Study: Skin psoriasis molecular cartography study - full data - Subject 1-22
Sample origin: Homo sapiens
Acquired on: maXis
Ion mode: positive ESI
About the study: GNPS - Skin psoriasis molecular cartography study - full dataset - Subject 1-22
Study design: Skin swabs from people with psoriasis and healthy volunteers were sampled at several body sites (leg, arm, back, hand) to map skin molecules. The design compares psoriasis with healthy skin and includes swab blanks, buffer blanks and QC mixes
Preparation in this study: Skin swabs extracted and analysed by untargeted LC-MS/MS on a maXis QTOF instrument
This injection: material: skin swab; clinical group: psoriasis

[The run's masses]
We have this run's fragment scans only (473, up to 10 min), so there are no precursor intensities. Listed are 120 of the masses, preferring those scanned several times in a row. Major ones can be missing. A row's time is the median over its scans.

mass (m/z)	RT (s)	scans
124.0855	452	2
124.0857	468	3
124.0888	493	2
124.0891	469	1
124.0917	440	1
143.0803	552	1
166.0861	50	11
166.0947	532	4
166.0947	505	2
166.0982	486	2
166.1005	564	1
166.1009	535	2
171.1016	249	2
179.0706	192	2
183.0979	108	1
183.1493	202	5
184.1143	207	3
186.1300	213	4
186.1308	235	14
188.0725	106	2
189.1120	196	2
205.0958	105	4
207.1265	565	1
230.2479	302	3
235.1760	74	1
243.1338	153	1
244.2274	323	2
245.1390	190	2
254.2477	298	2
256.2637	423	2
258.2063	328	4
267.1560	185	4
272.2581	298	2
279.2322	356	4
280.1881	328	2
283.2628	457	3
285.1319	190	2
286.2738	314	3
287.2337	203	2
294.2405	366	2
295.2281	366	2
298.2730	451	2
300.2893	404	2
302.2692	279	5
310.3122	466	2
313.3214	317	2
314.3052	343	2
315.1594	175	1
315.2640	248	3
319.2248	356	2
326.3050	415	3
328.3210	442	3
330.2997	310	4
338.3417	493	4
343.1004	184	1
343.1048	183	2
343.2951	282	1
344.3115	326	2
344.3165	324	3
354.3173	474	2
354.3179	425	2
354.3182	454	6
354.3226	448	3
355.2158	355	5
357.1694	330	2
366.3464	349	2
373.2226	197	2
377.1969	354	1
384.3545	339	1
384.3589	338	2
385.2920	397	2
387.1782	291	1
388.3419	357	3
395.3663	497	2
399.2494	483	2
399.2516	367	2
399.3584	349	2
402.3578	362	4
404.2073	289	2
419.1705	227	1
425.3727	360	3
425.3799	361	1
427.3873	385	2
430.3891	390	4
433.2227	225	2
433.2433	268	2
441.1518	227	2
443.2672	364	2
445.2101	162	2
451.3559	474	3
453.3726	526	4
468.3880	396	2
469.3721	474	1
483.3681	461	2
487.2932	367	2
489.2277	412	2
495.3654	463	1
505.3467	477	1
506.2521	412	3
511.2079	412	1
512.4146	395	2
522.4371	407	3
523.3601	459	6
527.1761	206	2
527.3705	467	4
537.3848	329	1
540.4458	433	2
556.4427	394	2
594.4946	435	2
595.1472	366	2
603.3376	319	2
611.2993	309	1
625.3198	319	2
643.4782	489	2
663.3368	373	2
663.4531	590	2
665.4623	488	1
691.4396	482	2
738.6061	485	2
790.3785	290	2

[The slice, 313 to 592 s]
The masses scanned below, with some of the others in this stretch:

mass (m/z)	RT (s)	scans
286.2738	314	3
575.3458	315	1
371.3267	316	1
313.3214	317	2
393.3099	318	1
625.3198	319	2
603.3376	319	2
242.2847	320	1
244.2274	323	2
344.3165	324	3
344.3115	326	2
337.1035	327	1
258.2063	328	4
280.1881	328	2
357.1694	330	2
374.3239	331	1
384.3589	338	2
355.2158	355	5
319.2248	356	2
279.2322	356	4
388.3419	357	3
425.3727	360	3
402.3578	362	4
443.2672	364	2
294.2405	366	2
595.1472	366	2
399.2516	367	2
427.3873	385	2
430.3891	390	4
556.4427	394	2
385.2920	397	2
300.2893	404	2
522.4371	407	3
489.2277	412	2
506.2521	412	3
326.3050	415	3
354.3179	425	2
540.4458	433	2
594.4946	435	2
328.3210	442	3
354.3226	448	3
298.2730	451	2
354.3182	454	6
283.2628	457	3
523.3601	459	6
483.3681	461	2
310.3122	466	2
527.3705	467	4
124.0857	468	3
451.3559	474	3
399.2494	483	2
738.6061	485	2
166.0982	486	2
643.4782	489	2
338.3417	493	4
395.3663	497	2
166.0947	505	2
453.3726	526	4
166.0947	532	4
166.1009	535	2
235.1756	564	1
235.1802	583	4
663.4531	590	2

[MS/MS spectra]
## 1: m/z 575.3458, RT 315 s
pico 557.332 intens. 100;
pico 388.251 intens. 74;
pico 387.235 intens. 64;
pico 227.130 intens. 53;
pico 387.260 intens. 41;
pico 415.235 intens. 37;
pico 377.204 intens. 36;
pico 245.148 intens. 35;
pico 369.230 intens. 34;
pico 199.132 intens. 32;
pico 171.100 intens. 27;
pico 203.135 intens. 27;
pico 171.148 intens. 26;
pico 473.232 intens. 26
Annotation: Ion formula C29H51O11+; adduct and structure open. This scan alone may not settle the call.

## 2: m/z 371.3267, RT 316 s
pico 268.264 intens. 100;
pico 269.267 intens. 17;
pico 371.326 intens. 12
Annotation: Tentative composition C21H43N2O3+.
Assigned peaks: m/z 268.264 C17H34NO+ | m/z 371.326 C21H43N2O3+ (precursor)

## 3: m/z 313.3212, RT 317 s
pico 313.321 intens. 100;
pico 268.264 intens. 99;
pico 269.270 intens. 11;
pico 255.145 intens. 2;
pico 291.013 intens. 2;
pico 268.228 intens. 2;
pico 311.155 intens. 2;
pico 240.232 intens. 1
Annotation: Likely formula C19H40N2O ([M+H]+, ion C19H41N2O+). This scan alone may not settle the call.
Possible structures for C19H40N2O [M+H]+ (probability): 34% N-[3-(dimethylamino)propyl]tetradecanamide, CCCCCCCCCCCCCC(=O)NCCCN(C)C | 8% N-[2-(dimethylamino)ethyl]pentadecanamide, CCCCCCCCCCCCCCC(=O)NCCN(C)C | 3% N-[3-(dimethylamino)propyl]-2-hexyloctanamide, CCCCCCC(CCCCCC)C(=O)NCCCN(C)C | 3% N-[2-(dimethylamino)ethyl]-N-methyltetradecanamide, CCCCCCCCCCCCCC(=O)N(C)CCN(C)C | 52% none of these
Assigned peaks: m/z 268.264 C17H34NO+ (loss of C2H7N) | m/z 313.321 C19H41N2O+ (precursor)

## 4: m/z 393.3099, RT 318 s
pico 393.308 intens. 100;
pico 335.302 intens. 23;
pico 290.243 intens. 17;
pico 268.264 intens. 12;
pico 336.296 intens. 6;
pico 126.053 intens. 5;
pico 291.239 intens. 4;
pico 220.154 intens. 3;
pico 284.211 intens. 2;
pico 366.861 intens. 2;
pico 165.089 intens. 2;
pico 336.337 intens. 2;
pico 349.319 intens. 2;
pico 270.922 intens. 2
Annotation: Tentative composition C21H42N2NaO3+. Another ion of the same compound would help confirm this.
Assigned peaks: m/z 126.053 C4H9NNaO2+ | m/z 165.089 C8H14NaO2+ | m/z 268.264 C17H34NO+ | m/z 290.243 C17H33NNaO+ | m/z 291.239 C16H32N2NaO+ | m/z 335.302 C19H40N2NaO+ (loss of C2H2O2) | m/z 349.319 C20H42N2NaO+ (loss of CO2) | m/z 393.308 C21H42N2NaO3+ (precursor)

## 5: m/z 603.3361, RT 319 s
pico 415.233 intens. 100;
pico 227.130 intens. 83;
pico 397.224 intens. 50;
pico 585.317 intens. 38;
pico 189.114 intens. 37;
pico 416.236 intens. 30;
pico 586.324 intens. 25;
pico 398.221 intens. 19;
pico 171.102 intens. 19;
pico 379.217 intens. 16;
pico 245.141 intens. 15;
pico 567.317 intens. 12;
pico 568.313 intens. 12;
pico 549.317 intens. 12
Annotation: Tentative composition C30H51O12+. This scan alone may not settle the call.

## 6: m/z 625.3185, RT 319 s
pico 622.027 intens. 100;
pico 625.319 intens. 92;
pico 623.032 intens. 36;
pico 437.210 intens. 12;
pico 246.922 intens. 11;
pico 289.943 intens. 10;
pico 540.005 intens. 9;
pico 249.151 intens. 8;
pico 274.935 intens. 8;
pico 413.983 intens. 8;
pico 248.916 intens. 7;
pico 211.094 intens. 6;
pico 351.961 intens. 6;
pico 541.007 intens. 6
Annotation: Tentative composition C30H50NaO12+. This scan alone may not settle the call. Much of the strong signal is not assigned to this ion.

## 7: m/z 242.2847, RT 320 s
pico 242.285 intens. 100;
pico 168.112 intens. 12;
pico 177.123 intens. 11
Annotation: Tentative composition C16H36N+. This scan alone may not settle the call.

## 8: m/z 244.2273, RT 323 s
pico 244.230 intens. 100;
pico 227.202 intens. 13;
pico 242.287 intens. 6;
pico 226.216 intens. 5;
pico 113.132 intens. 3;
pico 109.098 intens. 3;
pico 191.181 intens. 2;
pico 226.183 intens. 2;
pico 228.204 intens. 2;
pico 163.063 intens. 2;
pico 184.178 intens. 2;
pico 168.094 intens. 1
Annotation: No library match. No formula scored well. Neutral losses: H2O to 226.216. By mass alone: 113.132 C8H17+.

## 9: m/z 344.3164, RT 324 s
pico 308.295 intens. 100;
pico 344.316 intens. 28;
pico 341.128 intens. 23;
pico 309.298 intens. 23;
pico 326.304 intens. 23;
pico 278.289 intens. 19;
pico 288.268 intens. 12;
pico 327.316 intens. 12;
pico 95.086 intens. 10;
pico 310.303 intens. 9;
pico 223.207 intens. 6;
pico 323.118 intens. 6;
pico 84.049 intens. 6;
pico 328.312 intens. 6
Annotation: Likely formula C20H41NO3 ([M+H]+, ion C20H42NO3+). This scan alone may not settle the call.
Assigned peaks: m/z 95.086 C7H11+ | m/z 308.295 C20H38NO+ (loss of 2 H2O) | m/z 326.304 C20H40NO2+ (loss of H2O) | m/z 344.316 C20H42NO3+ (precursor)

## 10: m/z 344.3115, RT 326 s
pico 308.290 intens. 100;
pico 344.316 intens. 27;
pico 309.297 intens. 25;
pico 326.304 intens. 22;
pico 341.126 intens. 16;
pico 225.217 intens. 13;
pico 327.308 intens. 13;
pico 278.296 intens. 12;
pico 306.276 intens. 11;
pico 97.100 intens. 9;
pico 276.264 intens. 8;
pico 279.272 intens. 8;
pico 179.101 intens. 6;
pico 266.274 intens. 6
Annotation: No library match. No formula scored well. Neutral losses: 2 H2O to 308.290. By mass alone: 97.100 C7H13+.

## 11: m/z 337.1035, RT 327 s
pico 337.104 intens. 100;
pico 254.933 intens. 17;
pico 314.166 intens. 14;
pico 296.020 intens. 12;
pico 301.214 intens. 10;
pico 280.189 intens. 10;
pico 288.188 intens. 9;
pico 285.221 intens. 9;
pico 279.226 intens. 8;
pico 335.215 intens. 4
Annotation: Tentative composition C18H18NaO5+. Another ion of the same compound would help confirm this.

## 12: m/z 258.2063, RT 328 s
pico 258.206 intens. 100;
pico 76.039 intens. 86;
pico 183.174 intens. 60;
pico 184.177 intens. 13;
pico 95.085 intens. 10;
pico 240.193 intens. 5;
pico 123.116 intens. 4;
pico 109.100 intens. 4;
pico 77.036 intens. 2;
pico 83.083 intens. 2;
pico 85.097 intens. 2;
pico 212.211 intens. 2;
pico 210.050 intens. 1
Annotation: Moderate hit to N-Lauroylglycine, CCCCCCCCCCCC(=O)NCC(=O)O; C14H27NO3 as [M+H]+. The formula is firmer than the structure. Chain isomers are possible.
Assigned peaks: m/z 76.039 C2H6NO2+ | m/z 95.085 C7H11+ | m/z 123.116 C9H15+ | m/z 183.174 C12H23O+ (loss of C2H5NO2) | m/z 258.206 C14H28NO3+ (precursor)

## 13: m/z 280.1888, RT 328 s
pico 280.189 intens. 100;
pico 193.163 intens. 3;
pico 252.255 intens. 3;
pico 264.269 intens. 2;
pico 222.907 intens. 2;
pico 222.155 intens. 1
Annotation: Appears at about the same time as scan 12, and the two masses fit one molecule, C14H27NO3, as [M+H]+ there and [M+Na]+ here. So this ion is probably C14H27NNaO3+.

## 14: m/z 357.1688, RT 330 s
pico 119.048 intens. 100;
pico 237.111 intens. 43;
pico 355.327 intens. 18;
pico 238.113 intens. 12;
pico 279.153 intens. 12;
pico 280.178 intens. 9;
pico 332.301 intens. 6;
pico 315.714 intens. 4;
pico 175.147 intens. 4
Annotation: Tentative composition C21H25O5+. This scan alone may not settle the call.
Assigned peaks: m/z 119.048 C8H7O+ | m/z 237.111 C13H17O4+

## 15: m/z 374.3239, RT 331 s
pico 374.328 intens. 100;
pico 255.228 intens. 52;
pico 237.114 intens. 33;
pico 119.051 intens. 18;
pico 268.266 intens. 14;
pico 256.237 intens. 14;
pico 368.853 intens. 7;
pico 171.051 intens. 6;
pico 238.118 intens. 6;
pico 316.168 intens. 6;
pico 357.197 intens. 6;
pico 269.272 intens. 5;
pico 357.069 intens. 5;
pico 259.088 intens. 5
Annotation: Tentative composition C21H44NO4+. This scan alone may not settle the call. Much of the strong signal is not assigned to this ion.

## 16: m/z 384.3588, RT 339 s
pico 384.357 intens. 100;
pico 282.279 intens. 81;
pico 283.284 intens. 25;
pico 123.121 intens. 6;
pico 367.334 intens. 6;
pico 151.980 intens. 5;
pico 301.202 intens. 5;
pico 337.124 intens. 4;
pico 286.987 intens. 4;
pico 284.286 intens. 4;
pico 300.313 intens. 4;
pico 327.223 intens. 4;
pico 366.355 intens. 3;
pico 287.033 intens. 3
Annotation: Tentative composition C22H46N3O2+. This scan alone may not settle the call.
Possible structures for C22H45N3O2 [M+H]+ (probability): 13% 2-(4-aminobutanoylamino)-2-ethylhexadecanamide, CCCCCCCCCCCCCCC(CC)(NC(=O)CCCN)C(N)=O | 87% none of these
Assigned peaks: m/z 282.279 C18H36NO+ | m/z 367.334 C22H43N2O2+ (loss of NH3) | m/z 384.357 C22H46N3O2+ (precursor)

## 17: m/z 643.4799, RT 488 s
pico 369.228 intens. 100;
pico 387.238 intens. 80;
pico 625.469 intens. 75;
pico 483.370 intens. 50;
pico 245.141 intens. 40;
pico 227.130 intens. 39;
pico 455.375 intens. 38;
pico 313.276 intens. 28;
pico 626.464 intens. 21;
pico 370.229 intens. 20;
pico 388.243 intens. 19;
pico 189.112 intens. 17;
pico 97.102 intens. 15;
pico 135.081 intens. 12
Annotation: Tentative composition C36H67O9+.
Assigned peaks: m/z 97.102 C7H13+ | m/z 135.081 C9H11O+ | m/z 189.112 C9H17O4+ | m/z 369.228 C20H33O6+ | m/z 387.238 C20H35O7+ | m/z 455.375 C27H51O5+ | m/z 483.370 C28H51O6+ | m/z 625.469 C36H65O8+ (loss of H2O)

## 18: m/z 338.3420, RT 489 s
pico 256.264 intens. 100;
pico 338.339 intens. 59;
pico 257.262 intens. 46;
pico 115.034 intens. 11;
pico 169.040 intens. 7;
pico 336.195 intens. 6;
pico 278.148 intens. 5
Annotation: Tentatively N-cyclohexylhexadecanamide, CCCCCCCCCCCCCCCC(=O)NC1CCCCC1 or a related isomer (C22H43NO, [M+H]+). This scan alone may not settle the call.
Assigned peaks: m/z 256.264 C16H34NO+ (loss of C6H10) | m/z 338.339 C22H44NO+ (precursor)

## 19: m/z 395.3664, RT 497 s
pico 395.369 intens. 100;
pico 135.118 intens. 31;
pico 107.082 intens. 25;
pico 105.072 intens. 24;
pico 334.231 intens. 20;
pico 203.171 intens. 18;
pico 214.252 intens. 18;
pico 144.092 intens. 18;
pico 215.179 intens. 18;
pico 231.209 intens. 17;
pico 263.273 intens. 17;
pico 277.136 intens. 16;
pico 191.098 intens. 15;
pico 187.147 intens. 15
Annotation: Tentative composition C29H47+. This scan alone may not settle the call. Much of the strong signal is not assigned to this ion.

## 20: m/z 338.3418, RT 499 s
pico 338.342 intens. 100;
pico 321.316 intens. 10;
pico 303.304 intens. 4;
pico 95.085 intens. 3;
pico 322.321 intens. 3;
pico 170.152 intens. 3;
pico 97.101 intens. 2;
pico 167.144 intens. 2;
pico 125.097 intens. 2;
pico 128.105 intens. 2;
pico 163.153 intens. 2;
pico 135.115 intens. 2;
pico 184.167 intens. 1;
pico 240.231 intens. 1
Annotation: Tentatively the lipid FA 22:1 amide (C22H43NO, [M+H]+).
Assigned peaks: m/z 95.085 C7H11+ | m/z 97.101 C7H13+ | m/z 167.144 C11H19O+ | m/z 170.152 C10H20NO+ | m/z 240.231 C15H30NO+ (loss of C7H14) | m/z 303.304 C22H39+ (loss of H2O + NH3) | m/z 321.316 C22H41O+ (loss of NH3) | m/z 338.342 C22H44NO+ (precursor)

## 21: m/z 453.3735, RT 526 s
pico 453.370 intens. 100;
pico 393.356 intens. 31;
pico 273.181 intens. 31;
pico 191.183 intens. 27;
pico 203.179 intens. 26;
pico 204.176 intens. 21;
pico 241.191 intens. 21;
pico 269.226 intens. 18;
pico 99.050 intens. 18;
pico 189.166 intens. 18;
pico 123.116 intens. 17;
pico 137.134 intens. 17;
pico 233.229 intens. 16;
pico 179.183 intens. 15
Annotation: Tentative composition C31H49O2+. Much of the strong signal is not assigned to this ion.

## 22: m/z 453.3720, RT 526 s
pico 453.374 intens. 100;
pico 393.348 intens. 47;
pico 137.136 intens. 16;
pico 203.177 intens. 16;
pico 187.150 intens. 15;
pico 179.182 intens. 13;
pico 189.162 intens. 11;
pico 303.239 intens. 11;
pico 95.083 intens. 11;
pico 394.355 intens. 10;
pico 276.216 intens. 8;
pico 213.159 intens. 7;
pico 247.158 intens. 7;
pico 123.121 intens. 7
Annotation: Ion formula C31H49O2+; adduct and structure open.

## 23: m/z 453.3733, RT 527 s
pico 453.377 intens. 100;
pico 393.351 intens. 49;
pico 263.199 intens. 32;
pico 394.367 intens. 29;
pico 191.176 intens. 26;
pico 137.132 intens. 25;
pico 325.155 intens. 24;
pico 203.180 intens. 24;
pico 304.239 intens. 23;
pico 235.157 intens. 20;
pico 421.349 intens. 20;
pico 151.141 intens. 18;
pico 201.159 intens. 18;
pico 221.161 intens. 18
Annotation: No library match. No formula scored well. Neutral losses: CH4O to 421.349, C2H4O2 to 393.351.

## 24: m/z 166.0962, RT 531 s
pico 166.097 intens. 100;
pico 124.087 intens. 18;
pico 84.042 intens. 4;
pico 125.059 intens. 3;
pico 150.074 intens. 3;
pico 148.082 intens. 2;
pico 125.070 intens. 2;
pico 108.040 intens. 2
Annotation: Likely formula C8H11N3O ([M+H]+, ion C8H12N3O+).
Assigned peaks: m/z 124.087 C6H10N3+ (loss of C2H2O) | m/z 125.059 C5H7N3O+• | m/z 125.070 C6H9N2O+ (loss of C2H3N) | m/z 166.097 C8H12N3O+ (precursor)

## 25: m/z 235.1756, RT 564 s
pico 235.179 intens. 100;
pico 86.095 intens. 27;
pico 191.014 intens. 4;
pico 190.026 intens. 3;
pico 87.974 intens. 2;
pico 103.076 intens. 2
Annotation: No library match. Ranked ion formulas (unconfirmed): C9H23N4O3+, score 0.09. By mass alone: 86.095 C5H12N+.

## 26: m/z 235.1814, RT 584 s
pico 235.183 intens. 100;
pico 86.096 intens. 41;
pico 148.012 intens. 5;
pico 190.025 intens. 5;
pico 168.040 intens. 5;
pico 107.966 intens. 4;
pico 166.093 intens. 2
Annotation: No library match. Ranked ion formulas (unconfirmed): C14H23N2O+, score 0.21. By mass alone: 86.096 C5H12N+.

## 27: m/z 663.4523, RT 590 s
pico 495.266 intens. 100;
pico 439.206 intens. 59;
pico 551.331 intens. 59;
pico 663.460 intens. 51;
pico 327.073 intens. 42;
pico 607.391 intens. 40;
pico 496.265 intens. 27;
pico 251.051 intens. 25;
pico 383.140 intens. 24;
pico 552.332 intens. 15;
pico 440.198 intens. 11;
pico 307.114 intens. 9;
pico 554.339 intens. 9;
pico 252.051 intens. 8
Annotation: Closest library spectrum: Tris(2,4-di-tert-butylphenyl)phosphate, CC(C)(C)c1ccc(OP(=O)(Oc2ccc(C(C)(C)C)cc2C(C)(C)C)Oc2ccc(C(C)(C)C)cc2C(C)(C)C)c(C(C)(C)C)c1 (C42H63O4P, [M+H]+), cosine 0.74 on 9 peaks; too weak to name it. No formula scored well. Neutral losses: C4H8 to 607.391.

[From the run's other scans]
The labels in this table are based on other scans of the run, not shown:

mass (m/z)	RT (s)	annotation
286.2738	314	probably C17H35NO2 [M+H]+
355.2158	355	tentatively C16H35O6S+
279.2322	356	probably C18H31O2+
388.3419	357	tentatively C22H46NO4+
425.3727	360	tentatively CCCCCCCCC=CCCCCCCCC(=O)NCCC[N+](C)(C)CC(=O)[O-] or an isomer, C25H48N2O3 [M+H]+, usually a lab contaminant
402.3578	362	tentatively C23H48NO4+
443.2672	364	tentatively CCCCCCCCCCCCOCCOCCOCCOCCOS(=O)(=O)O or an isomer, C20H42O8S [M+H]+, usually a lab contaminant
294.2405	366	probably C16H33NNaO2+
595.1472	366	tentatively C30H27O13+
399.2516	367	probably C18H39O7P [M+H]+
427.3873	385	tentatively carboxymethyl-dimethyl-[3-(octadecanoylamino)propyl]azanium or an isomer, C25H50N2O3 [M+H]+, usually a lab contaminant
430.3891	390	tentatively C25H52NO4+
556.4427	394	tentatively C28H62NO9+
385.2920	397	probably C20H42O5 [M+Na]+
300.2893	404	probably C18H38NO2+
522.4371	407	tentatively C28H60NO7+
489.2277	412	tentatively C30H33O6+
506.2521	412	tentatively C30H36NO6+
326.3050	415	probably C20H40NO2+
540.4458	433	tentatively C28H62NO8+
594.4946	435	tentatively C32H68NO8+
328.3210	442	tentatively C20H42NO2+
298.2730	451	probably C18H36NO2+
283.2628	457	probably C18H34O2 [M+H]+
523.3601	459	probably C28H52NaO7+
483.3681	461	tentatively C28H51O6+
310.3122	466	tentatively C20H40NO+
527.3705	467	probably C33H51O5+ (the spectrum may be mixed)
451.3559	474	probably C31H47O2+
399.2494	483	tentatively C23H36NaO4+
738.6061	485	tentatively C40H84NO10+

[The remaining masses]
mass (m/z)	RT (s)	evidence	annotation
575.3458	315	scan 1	probably C29H51O11+
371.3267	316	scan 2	tentatively C21H43N2O3+
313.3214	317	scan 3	probably C19H40N2O [M+H]+
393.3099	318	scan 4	tentatively C21H42N2NaO3+
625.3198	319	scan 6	tentatively C30H50NaO12+ (the spectrum may be mixed)
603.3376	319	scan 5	tentatively C30H51O12+
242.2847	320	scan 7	tentatively C16H36N+
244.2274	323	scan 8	no label
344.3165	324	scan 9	probably C20H41NO3 [M+H]+
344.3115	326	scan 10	no label
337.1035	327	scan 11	tentatively C18H18NaO5+
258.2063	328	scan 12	tentatively N-Lauroylglycine or an isomer, C14H27NO3 [M+H]+
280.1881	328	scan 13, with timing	probably [M+Na]+ of the molecule that gives 258.2063 (tentatively N-Lauroylglycine or an isomer)
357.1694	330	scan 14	tentatively C21H25O5+
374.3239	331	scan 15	tentatively C21H44NO4+ (the spectrum may be mixed)
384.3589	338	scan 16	tentatively C22H46N3O2+
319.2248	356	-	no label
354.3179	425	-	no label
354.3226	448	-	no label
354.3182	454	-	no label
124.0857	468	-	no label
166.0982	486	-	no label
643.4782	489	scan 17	tentatively C36H67O9+
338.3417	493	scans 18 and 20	tentatively N-cyclohexylhexadecanamide or an isomer, C22H43NO [M+H]+, usually a lab contaminant
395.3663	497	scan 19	tentatively C29H47+ (the spectrum may be mixed)
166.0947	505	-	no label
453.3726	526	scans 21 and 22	tentatively C31H49O2+ (the spectrum may be mixed)
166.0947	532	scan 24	probably C8H11N3O [M+H]+
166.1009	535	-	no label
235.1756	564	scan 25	no label
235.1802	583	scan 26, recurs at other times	no label (perhaps background, or a peak's tail)
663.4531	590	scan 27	no label

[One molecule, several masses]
- At 328 s, 2 masses probably come from one molecule, tentatively N-Lauroylglycine or an isomer (C14H27NO3): 258.2063 [M+H]+ and 280.1881 [M+Na]+.